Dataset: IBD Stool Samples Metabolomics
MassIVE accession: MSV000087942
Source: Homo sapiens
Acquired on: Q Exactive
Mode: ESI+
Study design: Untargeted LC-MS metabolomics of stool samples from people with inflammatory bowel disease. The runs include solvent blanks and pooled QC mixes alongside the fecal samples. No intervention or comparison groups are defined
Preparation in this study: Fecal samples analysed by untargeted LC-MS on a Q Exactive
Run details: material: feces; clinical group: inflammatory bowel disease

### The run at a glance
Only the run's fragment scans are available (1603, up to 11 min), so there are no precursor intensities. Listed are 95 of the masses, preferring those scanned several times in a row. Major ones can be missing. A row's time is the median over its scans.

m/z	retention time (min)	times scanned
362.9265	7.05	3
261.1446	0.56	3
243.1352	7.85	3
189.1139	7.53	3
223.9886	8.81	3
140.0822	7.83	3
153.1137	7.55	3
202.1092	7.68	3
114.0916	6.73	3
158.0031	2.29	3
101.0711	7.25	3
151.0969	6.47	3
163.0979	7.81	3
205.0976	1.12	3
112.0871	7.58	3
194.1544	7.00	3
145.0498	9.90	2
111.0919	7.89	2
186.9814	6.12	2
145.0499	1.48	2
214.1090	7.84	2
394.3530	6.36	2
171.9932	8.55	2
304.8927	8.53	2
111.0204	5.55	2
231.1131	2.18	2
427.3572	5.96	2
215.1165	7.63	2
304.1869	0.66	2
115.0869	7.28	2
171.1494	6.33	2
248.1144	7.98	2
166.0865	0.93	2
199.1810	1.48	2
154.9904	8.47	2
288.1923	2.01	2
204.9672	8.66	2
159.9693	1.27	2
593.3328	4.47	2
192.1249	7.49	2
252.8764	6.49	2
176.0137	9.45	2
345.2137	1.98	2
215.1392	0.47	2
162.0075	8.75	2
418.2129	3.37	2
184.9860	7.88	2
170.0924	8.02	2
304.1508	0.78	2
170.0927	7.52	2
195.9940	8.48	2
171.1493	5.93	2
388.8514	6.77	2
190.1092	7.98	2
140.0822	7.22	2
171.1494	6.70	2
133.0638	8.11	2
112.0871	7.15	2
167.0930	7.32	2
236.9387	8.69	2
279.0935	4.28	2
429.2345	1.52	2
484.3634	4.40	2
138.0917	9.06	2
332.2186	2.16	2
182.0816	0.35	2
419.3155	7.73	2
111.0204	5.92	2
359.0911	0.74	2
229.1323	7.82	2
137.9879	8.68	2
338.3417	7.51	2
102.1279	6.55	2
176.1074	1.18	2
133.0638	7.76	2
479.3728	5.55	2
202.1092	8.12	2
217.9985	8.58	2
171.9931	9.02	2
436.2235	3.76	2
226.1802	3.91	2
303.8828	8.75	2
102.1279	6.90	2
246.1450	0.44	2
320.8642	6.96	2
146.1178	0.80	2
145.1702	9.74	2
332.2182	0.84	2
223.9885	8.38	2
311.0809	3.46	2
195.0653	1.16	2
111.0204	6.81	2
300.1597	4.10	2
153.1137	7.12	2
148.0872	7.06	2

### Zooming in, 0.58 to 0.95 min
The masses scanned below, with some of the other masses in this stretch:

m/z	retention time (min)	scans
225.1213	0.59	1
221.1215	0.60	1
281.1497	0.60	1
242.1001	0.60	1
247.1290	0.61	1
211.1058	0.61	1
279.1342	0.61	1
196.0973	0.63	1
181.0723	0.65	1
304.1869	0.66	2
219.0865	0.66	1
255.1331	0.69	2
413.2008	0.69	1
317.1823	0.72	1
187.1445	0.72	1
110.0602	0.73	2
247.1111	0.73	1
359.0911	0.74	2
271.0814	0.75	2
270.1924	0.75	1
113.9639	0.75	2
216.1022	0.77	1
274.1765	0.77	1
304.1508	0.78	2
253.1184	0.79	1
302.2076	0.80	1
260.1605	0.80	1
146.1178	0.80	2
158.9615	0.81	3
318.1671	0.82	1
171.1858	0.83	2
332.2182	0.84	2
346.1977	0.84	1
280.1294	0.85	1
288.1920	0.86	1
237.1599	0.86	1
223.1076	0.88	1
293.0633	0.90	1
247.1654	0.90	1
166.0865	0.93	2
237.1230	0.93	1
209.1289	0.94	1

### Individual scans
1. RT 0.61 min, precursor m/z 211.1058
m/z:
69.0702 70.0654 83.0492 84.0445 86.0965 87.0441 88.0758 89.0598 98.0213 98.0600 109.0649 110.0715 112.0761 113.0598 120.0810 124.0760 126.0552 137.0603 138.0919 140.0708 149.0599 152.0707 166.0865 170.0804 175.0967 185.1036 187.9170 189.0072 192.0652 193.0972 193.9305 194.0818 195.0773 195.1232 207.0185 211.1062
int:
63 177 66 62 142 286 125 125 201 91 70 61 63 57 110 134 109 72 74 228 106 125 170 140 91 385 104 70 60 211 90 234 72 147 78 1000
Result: Ion C8H16N2NaO3+, likely [M+Na]+ of C8H16N2O3; structure open. This scan alone may not settle the call.

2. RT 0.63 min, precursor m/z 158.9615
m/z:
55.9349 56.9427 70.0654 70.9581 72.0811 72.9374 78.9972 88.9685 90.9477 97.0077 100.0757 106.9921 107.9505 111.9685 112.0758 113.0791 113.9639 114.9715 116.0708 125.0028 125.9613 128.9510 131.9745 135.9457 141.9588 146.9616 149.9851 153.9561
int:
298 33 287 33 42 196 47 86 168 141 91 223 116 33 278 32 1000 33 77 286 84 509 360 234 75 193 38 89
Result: Reads as salt cluster ion.

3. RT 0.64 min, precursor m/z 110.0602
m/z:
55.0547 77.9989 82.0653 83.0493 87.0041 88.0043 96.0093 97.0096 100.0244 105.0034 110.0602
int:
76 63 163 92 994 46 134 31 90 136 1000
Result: Best ion formula, uncertain: C6H8NO+. This scan alone may not settle the call. Much of the strong signal is not assigned to this ion.

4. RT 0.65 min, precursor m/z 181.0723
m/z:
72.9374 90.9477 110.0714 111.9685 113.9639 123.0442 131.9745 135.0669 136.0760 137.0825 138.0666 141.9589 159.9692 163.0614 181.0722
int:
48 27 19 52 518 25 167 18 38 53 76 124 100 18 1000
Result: Fragments: 138.0666 C6H8N3O+, 137.0825 C6H9N4+. Composition C7H9N4O2+; not identified further.

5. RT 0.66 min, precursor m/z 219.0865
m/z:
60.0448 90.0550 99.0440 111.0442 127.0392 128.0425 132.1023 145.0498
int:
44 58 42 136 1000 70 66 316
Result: Ion C9H15O6+, likely [M+H]+ of C9H14O6; structure open.

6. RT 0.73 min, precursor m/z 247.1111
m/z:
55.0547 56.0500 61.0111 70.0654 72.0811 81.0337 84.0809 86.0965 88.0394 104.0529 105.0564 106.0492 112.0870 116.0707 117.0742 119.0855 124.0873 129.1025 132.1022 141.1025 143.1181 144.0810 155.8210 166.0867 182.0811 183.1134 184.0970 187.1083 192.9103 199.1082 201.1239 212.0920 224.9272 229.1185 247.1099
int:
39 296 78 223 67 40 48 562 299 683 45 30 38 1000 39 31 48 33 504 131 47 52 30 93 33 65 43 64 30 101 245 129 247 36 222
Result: Fragment formulas: 132.1022 C6H14NO2+, 116.0707 C5H10NO2+, 104.0529 C4H10NS+, 86.0965 C5H12N+. [M+H]+ of C10H18N2O3S; a weak lead is Methionylproline, CSCCC(N)C(=O)N1CCCC1C(=O)O or something close to it.

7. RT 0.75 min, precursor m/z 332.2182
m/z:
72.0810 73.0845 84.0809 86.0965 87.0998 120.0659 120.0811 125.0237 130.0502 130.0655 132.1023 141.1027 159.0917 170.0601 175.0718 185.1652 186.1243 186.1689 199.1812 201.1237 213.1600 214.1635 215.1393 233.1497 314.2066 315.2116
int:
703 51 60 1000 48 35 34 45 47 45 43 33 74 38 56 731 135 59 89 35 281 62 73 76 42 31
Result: Ion C15H30N3O5+, likely [M+H]+ of C15H29N3O5; structure open.
Structure candidates for C15H29N3O5 [M+H]+, most likely first:
  Leu-Val-Thr, CC(C)CC(N)C(=O)NC(C(=O)NC(C(=O)O)C(C)O)C(C)C, p=0.09
  Ile-Val-Thr, CCC(C)C(N)C(=O)NC(C(=O)NC(C(=O)O)C(C)O)C(C)C, p=0.03
  none of these, p=0.88

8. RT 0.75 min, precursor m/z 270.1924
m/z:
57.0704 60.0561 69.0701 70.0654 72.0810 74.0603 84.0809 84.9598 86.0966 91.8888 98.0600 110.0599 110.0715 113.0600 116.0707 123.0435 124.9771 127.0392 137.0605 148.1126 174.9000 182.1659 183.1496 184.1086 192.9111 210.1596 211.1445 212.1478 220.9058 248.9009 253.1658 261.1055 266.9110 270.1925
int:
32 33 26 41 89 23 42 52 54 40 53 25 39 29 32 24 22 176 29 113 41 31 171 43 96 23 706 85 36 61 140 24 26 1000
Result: Ion C12H24N5O2+, likely [M+H]+ of C12H23N5O2; structure open. Class: Carboxylic acids and derivatives.
Structure candidates for C12H23N5O2 [M+H]+, most likely first:
  cyclo(L-Leu-Arg), CC(C)CC1NC(=O)C(CCCNC(=N)N)NC1=O, p=0.33
  CCC(C)C1NC(=O)C(CCCNC(=N)N)NC1=O (in silico), p=0.05
  none of these, p=0.62

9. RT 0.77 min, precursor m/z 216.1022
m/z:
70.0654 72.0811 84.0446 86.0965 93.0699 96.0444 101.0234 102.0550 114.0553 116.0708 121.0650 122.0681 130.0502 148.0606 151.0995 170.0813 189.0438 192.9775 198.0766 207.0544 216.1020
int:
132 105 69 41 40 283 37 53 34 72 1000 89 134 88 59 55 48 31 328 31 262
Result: Peaks explained: 121.0650 C8H9O+, 96.0444 C5H6NO+, 70.0654 C4H8N+. Best ion formula, uncertain: C13H14NO2+.

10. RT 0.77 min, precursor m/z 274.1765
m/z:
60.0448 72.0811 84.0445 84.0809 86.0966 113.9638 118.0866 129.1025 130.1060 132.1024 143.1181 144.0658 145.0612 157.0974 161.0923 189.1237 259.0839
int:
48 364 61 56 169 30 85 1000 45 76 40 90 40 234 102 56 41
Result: Ion C12H24N3O4+, likely [M+H]+ of C12H23N3O4; structure open.
Structure candidates for C12H23N3O4 [M+H]+, most likely first:
  Gly-Val-Val, CC(C)C(NC(=O)C(NC(=O)CN)C(C)C)C(=O)O, p=0.45
  Val-Gly-Val, CC(C)C(N)C(=O)NCC(=O)NC(C(=O)O)C(C)C, p=0.05
  none of these, p=0.50

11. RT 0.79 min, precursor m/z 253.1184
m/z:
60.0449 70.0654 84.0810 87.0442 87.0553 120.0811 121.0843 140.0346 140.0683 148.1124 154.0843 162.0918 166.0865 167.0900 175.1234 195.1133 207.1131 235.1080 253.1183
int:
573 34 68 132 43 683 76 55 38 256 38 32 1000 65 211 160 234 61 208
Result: Formula C12H16N2O4, ion [M+H]+. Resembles Ser-phe (NC(CO)C(=O)NC(Cc1ccccc1)C(=O)O) but not peak for peak; possibly an isomer.

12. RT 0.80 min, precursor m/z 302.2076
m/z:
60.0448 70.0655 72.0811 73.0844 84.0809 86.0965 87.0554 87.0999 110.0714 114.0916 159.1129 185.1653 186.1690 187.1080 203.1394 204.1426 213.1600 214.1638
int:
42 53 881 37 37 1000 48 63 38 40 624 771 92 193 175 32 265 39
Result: Assigned product ions: 185.1653 C10H21N2O+, 159.1129 C7H15N2O2+, 86.0965 C5H12N+, 72.0811 C4H10N+. [M+H]+ of C14H27N3O4; a weak lead is Val-Ala-Ile, CCC(C)C(NC(=O)C(C)NC(=O)C(N)C(C)C)C(=O)O or something close to it. Class: Polypeptides.

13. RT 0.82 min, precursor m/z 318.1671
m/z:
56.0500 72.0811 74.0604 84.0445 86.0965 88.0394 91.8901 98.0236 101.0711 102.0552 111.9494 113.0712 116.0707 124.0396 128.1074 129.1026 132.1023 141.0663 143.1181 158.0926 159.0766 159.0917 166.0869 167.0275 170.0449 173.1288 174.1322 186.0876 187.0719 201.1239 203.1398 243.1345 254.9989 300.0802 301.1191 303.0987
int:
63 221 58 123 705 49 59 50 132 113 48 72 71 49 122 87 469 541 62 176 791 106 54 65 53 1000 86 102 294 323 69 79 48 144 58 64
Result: Ion C13H24N3O6+, likely [M+H]+ of C13H23N3O6; structure open.

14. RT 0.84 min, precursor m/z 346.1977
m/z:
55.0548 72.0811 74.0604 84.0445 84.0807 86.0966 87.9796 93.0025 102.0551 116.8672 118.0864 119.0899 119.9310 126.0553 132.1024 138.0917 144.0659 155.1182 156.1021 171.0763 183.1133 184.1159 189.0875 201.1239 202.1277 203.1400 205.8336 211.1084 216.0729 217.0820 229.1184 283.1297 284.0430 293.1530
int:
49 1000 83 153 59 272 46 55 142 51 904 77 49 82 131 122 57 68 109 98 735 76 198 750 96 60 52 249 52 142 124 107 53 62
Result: [M+H]+ of C15H27N3O6; a weak lead is Glu-Val-Val, CC(C)C(NC(=O)C(NC(=O)C(N)CCC(=O)O)C(C)C)C(=O)O or something close to it. Class: Polypeptides.

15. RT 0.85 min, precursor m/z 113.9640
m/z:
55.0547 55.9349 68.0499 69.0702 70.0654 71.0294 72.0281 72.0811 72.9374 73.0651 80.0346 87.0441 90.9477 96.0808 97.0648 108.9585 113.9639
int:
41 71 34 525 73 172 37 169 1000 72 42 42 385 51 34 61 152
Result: Probably not a sample metabolite as such: iron adduct ion, FeC2H4NO+. This scan alone may not settle the call.

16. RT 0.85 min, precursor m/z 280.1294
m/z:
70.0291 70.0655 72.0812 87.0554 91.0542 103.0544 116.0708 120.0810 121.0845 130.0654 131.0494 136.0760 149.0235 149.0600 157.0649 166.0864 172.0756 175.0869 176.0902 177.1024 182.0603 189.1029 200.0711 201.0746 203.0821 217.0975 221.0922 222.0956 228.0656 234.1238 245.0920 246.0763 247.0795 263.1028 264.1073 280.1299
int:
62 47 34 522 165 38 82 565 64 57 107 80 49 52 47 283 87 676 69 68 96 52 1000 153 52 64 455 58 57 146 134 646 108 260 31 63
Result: Characteristic ions: 120.0810 phenylalanine immonium. C13H17N3O4, seen as [M+H]+. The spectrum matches asparaginyl-phenylalanine, NC(=O)CC(N)C(=O)NC(Cc1ccccc1)C(=O)O (MSI level 2).

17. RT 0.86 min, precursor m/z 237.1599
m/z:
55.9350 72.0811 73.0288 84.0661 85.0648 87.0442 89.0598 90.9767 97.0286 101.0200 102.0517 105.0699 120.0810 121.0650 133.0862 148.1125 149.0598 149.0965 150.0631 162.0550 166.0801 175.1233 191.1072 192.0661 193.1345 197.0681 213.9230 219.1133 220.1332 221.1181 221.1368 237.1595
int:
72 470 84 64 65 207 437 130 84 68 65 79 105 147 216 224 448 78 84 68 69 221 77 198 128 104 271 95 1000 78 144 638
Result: Peaks explained: 220.1332 C13H18NO2+, 72.0811 C4H10N+. Ion C13H21N2O2+, likely [M+H]+ of C13H20N2O2; structure open.
Structure candidates for C13H20N2O2 [M+H]+, most likely first:
  N-(4-aminobutyl)-3-(4-hydroxyphenyl)propanimidic acid, NCCCCNC(=O)CCc1ccc(O)cc1, p=0.07
  N-(4-aminobutyl)-3-(2-hydroxyphenyl)propanamide, NCCCCNC(=O)CCc1ccccc1O, p=0.06
  NCCCCNC(=O)CCc1cccc(O)c1 (in silico), p=0.03
  none of these, p=0.84

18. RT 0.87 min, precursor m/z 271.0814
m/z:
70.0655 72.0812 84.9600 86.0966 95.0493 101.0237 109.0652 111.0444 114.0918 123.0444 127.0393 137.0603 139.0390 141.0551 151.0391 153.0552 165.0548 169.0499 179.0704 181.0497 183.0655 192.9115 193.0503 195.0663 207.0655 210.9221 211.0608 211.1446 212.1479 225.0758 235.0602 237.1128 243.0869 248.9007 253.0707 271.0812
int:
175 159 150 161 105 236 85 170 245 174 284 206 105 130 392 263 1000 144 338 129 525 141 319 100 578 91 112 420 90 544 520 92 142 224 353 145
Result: Peaks explained: 207.0655 C11H11O4+, 165.0548 C9H9O3+. Level 4: C12H14O7 | [M+H]+.

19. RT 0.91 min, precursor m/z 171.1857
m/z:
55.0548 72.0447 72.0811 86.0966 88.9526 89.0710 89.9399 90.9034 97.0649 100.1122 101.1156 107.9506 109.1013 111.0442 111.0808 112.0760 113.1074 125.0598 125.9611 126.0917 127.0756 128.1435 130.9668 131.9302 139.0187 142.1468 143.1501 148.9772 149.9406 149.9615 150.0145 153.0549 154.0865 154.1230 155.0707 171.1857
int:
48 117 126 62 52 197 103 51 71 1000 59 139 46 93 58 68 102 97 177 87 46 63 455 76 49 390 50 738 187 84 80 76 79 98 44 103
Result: Composition C10H23N2+; not identified further. This scan alone may not settle the call. Much of the strong signal is not assigned to this ion.

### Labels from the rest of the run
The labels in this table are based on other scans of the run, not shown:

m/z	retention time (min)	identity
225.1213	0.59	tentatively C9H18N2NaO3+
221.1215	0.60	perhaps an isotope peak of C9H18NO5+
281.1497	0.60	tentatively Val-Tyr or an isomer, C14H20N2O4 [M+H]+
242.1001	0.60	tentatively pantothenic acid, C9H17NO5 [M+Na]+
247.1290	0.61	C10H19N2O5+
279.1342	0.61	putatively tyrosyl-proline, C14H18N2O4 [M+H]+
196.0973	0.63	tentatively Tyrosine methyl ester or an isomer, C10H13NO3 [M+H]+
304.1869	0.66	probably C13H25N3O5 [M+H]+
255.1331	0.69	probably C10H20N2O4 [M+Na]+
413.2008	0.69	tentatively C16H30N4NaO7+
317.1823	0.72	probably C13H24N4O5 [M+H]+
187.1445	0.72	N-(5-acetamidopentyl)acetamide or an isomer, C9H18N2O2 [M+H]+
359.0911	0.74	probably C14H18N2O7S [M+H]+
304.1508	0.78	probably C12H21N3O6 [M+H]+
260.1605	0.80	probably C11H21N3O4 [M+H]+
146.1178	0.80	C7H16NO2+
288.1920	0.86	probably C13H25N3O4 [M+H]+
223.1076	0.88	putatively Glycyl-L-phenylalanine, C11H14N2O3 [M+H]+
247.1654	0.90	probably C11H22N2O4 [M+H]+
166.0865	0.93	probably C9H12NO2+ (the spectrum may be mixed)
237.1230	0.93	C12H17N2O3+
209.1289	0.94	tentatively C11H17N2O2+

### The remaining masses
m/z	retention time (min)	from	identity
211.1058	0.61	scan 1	probably C8H16N2O3 [M+Na]+
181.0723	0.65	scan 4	probably C7H9N4O2+
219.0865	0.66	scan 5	probably C9H14O6 [M+H]+
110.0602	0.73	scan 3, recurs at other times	tentatively C6H8NO+ (the spectrum may be mixed) (perhaps background, or a peak's tail)
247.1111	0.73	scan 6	tentatively Methionylproline or an isomer, C10H18N2O3S [M+H]+
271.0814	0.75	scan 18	probably C12H14O7 [M+H]+
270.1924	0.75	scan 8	probably C12H23N5O2 [M+H]+
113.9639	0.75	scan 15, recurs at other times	probably an iron adduct ion (perhaps background, or a peak's tail)
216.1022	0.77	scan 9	tentatively C13H14NO2+
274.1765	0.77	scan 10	probably C12H23N3O4 [M+H]+
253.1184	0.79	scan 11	tentatively Ser-phe or an isomer, C12H16N2O4 [M+H]+
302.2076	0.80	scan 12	tentatively Val-Ala-Ile or an isomer, C14H27N3O4 [M+H]+
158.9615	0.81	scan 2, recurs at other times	probably a salt cluster ion (perhaps background, or a peak's tail)
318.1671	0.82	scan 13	probably C13H23N3O6 [M+H]+
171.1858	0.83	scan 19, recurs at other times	probably C10H23N2+ (the spectrum may be mixed) (perhaps background, or a peak's tail)
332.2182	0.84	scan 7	probably C15H29N3O5 [M+H]+
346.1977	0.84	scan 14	tentatively Glu-Val-Val or an isomer, C15H27N3O6 [M+H]+
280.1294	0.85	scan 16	putatively asparaginyl-phenylalanine, C13H17N3O4 [M+H]+
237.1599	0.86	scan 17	probably C13H20N2O2 [M+H]+
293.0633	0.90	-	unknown